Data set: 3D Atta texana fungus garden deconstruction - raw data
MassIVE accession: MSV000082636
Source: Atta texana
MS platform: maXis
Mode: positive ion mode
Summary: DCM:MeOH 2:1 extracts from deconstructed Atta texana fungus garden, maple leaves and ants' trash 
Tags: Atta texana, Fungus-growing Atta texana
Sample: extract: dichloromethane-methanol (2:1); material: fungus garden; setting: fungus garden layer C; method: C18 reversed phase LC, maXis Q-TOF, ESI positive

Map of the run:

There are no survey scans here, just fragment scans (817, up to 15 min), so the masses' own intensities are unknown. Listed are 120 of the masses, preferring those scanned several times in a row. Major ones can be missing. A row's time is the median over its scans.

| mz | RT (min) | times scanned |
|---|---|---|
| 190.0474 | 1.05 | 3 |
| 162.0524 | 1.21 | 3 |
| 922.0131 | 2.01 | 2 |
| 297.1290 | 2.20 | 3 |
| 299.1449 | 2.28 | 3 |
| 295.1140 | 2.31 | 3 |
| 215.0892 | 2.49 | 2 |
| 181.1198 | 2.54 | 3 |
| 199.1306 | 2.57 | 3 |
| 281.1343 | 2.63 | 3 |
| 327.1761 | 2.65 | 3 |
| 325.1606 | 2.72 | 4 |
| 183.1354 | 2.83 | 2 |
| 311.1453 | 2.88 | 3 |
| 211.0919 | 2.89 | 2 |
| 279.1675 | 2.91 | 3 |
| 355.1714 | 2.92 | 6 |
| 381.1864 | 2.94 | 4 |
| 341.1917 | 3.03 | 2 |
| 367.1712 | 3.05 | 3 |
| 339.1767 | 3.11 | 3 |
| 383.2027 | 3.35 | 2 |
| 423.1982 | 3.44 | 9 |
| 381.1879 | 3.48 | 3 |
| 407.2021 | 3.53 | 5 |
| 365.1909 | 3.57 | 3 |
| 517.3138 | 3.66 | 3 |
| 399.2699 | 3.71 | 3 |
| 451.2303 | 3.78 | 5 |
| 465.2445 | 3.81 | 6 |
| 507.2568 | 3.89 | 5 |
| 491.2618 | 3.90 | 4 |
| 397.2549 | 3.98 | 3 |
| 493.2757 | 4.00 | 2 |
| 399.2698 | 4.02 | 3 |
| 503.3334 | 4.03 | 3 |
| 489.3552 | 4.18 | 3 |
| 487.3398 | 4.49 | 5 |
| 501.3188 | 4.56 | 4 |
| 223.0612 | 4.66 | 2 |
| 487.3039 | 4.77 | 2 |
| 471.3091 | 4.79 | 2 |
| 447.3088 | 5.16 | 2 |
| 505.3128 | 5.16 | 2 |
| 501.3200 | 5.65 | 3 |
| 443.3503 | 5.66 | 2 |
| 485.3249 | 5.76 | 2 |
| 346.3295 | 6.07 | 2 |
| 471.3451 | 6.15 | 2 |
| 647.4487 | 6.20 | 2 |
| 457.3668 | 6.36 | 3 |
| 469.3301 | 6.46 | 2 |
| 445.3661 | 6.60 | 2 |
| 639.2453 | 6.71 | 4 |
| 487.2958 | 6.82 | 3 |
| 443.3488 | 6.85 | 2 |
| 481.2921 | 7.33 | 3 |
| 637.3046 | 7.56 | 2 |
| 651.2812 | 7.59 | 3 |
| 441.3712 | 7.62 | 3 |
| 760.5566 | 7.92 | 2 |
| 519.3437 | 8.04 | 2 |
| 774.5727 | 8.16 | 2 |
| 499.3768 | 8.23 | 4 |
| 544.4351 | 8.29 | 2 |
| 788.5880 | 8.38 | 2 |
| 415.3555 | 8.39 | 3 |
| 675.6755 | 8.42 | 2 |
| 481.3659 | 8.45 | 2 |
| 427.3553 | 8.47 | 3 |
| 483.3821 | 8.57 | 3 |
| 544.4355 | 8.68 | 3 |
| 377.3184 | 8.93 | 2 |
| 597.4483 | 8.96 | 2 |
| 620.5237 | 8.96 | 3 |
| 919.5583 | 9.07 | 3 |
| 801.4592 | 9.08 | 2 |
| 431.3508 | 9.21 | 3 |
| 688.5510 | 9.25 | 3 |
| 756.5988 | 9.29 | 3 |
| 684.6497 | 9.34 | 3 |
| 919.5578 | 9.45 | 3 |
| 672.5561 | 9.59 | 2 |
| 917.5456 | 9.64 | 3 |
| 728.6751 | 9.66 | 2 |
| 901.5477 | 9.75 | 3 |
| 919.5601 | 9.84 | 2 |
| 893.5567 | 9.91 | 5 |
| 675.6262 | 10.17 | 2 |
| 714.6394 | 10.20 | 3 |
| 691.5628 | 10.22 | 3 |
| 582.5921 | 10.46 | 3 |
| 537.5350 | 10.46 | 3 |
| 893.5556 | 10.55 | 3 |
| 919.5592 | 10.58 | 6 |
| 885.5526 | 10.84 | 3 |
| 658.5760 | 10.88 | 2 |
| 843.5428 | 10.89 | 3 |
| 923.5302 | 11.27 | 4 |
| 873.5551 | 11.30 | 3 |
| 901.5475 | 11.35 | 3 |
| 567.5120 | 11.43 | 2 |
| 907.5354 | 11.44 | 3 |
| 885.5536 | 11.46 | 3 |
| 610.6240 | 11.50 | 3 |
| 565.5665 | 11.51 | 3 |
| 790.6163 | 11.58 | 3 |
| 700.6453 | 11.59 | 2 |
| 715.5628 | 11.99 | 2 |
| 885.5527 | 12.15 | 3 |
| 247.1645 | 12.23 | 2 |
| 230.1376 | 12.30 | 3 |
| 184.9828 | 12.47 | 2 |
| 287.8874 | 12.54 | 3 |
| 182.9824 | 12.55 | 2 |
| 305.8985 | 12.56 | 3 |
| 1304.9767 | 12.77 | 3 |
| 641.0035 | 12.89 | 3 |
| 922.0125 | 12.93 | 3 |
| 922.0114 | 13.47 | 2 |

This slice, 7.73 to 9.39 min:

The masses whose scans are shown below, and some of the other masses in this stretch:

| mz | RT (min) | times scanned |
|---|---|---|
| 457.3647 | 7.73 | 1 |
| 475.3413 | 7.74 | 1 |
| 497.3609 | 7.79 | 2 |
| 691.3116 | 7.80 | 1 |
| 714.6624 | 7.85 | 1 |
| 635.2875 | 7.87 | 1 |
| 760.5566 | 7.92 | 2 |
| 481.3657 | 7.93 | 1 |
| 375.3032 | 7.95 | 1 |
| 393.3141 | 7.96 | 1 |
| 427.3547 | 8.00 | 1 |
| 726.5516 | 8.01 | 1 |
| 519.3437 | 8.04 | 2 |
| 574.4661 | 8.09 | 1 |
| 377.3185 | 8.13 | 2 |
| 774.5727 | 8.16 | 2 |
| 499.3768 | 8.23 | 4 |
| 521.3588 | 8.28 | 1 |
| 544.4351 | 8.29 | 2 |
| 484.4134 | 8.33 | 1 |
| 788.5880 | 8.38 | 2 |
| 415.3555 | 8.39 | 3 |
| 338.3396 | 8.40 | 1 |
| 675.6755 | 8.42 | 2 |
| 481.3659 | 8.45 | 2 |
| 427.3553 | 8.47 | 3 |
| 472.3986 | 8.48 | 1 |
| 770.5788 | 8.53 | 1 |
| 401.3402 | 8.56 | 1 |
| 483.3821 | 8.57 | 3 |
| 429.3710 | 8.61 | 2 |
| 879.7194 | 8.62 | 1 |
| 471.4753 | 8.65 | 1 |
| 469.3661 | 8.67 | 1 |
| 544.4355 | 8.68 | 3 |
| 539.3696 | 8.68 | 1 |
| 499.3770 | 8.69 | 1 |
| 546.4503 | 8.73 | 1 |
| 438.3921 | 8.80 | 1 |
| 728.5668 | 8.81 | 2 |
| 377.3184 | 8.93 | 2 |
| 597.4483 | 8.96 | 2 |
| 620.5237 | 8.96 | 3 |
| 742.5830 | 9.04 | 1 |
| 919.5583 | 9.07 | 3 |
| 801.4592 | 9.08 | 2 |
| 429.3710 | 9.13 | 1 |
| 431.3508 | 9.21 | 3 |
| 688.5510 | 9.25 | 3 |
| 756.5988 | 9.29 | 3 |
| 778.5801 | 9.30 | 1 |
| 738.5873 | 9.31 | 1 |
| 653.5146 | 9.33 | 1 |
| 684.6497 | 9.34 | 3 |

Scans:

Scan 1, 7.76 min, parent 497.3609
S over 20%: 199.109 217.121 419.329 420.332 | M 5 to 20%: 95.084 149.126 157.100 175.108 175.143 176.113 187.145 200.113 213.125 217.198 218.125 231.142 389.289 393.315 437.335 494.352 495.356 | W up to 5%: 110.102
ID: The ion is C32H49O4+. This scan alone may not settle the call.
Assigned peaks: 157.100 C12H13+ | 217.121 C14H17O2+ | 393.315 C28H41O+ | 419.329 C30H43O+

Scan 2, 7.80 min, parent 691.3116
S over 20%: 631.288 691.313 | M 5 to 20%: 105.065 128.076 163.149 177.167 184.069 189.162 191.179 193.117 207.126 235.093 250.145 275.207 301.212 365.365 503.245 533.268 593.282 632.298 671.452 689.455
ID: Low-mass fragments fit 105.065 C3H9N2O2+.

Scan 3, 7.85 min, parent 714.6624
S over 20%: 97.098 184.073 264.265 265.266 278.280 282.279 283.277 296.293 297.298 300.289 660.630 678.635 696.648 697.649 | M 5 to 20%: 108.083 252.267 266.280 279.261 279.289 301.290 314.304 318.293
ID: Mass differences fit 3 H2O to 660.630.

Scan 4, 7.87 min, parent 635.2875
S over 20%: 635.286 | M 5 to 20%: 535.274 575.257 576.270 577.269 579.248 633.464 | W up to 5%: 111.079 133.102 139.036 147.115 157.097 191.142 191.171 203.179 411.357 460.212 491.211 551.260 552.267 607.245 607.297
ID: Best ion formula, uncertain: C37H39N4O6+. This scan alone may not settle the call.
Assigned peaks: 157.097 C7H13N2O2+ | 191.142 C11H17N3+• | 203.179 C15H23+ | 460.212 C28H30NO5+ | 491.211 C35H27N2O+ | 535.274 C35H37NO4+• | 576.270 C35H36N4O4+• | 577.269 C36H37N2O5+ | 579.248 C35H35N2O6+ | 635.286 C37H39N4O6+ precursor

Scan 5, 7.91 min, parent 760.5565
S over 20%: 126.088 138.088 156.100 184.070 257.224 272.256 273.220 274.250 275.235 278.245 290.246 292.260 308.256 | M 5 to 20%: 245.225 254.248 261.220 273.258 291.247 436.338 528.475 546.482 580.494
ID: Mass differences fit C6H12O6 to 580.494.

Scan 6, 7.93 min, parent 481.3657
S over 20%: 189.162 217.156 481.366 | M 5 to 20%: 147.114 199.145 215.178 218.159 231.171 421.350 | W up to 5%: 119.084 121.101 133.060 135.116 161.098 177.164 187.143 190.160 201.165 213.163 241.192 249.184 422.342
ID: The ion is C32H49O3+. This scan alone may not settle the call. Some main peaks are unassigned, so the spectrum may be mixed.

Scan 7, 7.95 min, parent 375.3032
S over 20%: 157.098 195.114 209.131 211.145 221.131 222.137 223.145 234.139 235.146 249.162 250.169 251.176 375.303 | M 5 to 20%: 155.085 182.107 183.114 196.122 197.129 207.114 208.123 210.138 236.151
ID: Best ion formula, uncertain: C28H39+. This scan alone may not settle the call.

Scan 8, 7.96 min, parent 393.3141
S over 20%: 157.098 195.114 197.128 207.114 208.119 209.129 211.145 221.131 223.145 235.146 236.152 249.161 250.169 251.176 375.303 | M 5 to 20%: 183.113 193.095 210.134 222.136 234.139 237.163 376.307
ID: Best ion formula, uncertain: C28H41O+. Another ion of the same compound would help confirm this. Some main peaks are unassigned, so the spectrum may be mixed.

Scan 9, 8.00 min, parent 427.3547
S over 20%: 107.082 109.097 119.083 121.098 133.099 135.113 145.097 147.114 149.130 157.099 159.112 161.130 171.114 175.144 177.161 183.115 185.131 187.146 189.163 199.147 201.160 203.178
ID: Best ion formula, uncertain: C29H47O2+. This scan alone may not settle the call. Some main peaks are unassigned, so the spectrum may be mixed.

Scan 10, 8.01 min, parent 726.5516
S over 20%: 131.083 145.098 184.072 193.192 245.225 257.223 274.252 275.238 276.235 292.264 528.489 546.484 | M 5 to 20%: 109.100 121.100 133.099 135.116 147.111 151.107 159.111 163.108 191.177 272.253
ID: Low-mass fragments fit 151.107 C5H15N2O3+, 135.116 C10H15+.

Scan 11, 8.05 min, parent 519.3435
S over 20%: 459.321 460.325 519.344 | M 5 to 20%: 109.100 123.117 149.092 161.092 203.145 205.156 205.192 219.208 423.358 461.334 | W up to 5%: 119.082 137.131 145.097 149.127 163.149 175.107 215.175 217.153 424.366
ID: Best ion formula, uncertain: C32H48NaO4+. Another ion of the same compound would help confirm this.
Assigned peaks: 123.117 C9H15+ | 205.156 C12H22NaO+ | 459.321 C30H44NaO2+ | 519.344 C32H48NaO4+ precursor

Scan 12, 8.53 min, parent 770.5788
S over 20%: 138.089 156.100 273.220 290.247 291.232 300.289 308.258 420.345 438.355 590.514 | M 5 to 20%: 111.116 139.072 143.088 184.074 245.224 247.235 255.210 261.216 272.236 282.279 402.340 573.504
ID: Best ion formula, uncertain: C43H80NO10+.
Assigned peaks: 111.116 C8H15+ | 255.210 C19H27+ | 272.236 C19H30N+ | 273.220 C19H29O+ | 282.279 C18H36NO+ | 290.247 C19H32NO+ | 291.232 C19H31O2+ | 300.289 C18H38NO2+ | 308.258 C19H34NO2+ | 438.355 C26H48NO4+ | 573.504 C41H65O+ | 590.514 C37H68NO4+

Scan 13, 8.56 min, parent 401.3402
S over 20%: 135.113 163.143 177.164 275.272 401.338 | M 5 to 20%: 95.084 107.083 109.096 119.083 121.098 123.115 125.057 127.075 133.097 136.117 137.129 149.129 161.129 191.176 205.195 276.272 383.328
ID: Low-mass fragments fit 163.143 C7H19N2O2+, 135.113 C5H15N2O2+, 133.097 C5H13N2O2+.

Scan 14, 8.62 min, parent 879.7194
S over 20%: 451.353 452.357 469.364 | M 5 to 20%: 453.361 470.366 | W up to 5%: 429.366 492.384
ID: Best ion formula, uncertain: C58H96NaO4+. Class: Steroids and steroid derivatives.
Assigned peaks: 451.353 C29H48NaO2+ | 469.364 C29H50NaO3+

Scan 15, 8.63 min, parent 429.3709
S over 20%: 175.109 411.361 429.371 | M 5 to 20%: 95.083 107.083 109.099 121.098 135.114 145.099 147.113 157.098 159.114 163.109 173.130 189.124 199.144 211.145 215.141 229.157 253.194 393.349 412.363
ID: The ion is C29H49O2+. This scan alone may not settle the call.

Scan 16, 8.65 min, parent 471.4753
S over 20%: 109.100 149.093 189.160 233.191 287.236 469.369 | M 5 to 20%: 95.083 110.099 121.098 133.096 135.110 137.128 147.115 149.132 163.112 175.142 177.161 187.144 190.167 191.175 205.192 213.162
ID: Low-mass fragments fit 149.132 C11H17+, 109.100 C8H13+.

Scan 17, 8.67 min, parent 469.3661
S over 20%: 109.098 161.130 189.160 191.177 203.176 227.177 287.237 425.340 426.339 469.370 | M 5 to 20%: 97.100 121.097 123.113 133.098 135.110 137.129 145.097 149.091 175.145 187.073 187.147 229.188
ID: The ion is C31H49O3+. Some main peaks are unassigned, so the spectrum may be mixed.

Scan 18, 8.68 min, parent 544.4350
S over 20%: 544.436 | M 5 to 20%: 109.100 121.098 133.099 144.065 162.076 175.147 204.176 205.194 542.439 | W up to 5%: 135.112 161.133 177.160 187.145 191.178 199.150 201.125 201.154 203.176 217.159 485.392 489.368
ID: Best ion formula, uncertain: C34H58NO4+.

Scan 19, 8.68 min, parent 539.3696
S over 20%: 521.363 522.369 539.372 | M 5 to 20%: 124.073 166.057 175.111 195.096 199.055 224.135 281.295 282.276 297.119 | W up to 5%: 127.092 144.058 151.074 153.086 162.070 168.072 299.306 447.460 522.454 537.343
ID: Best ion formula, uncertain: C32H52NaO5+. This scan alone may not settle the call.

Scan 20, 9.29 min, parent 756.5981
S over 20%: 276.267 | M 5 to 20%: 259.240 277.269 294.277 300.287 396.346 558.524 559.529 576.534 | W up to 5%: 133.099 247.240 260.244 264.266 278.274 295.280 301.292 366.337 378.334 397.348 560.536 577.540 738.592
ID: Best ion formula, uncertain: C43H82NO9+. This scan alone may not settle the call.

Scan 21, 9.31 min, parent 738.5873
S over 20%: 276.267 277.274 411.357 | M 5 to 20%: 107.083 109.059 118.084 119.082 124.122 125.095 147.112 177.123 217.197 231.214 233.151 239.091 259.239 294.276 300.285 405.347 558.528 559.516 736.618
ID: Likely the lipid HexCer 37:3;O2 (C43H79NO8, [M+H]+).

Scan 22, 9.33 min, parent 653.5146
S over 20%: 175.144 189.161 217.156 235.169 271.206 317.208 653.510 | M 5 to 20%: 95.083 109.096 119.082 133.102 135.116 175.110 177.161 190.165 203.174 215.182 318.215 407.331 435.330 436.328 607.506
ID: Best ion formula, uncertain: C42H69O5+. This scan alone may not settle the call. Some main peaks are unassigned, so the spectrum may be mixed.

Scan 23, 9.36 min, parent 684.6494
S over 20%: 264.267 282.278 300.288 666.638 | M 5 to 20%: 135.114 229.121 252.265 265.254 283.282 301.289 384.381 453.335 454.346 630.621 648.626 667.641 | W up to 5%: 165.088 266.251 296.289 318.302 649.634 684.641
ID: A weak lead: Cer 42:0;O4, C42H85NO5, [M+H]+. This scan alone may not settle the call.
Assigned peaks: 265.254 C18H33O+ | 282.278 C18H36NO+ | 300.288 C18H38NO2+ | 318.302 C18H40NO3+ | 648.626 C42H82NO3+ | 666.638 C42H84NO4+ | 684.641 C42H86NO5+ precursor

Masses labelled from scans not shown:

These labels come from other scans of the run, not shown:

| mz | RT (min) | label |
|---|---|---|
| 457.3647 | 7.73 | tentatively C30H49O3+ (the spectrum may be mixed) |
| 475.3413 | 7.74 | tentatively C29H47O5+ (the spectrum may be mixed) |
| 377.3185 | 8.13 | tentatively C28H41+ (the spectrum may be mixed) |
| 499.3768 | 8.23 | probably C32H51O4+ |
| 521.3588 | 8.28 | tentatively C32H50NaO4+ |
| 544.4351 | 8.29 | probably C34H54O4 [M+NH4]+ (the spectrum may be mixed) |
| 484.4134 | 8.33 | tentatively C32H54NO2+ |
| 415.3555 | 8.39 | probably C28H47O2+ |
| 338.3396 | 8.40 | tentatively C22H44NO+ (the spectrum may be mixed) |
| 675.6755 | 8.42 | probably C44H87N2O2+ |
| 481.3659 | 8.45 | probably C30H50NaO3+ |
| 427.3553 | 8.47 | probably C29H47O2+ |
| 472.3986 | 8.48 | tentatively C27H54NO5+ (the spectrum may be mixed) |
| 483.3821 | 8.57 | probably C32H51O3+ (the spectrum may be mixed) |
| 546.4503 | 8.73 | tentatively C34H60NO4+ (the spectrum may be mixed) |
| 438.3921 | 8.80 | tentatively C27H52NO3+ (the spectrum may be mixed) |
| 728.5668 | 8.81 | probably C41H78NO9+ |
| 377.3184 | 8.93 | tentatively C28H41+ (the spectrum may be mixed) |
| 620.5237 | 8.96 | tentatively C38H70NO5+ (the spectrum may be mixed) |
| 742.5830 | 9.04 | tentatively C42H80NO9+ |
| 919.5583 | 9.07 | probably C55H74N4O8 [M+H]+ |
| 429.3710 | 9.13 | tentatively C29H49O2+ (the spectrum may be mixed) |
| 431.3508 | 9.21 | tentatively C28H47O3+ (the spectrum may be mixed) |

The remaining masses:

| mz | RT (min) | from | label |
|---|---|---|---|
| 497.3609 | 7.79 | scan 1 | probably C32H49O4+ |
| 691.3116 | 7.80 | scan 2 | not assigned |
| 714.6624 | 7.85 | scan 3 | not assigned |
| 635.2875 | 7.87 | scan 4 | tentatively C37H39N4O6+ |
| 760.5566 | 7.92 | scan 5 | not assigned |
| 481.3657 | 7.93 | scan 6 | probably C32H49O3+ (the spectrum may be mixed) |
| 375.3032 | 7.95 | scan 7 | tentatively C28H39+ |
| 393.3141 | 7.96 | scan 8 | tentatively C28H41O+ (the spectrum may be mixed) |
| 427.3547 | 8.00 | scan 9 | tentatively C29H47O2+ (the spectrum may be mixed) |
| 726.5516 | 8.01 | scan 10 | not assigned |
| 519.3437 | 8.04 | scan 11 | tentatively C32H48NaO4+ |
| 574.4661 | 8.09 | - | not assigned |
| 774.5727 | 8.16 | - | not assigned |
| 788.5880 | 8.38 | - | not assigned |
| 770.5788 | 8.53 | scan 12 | tentatively C43H80NO10+ |
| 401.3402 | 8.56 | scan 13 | not assigned |
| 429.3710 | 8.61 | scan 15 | probably C29H49O2+ |
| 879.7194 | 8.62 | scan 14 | tentatively C58H96NaO4+ |
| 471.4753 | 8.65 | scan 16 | not assigned |
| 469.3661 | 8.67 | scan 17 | probably C31H49O3+ (the spectrum may be mixed) |
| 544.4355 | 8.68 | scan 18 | tentatively C34H58NO4+ |
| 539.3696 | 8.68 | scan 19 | tentatively C32H52NaO5+ |
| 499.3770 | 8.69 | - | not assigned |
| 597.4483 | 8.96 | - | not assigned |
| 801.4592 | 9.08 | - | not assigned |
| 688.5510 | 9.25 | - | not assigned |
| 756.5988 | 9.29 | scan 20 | tentatively C43H82NO9+ |
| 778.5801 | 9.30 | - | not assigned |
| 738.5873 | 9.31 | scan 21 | likely HexCer 37:3;O2, C43H79NO8 [M+H]+ |
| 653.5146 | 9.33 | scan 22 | tentatively C42H69O5+ (the spectrum may be mixed) |
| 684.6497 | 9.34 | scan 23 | tentatively Cer 42:0;O4, C42H85NO5 [M+H]+ |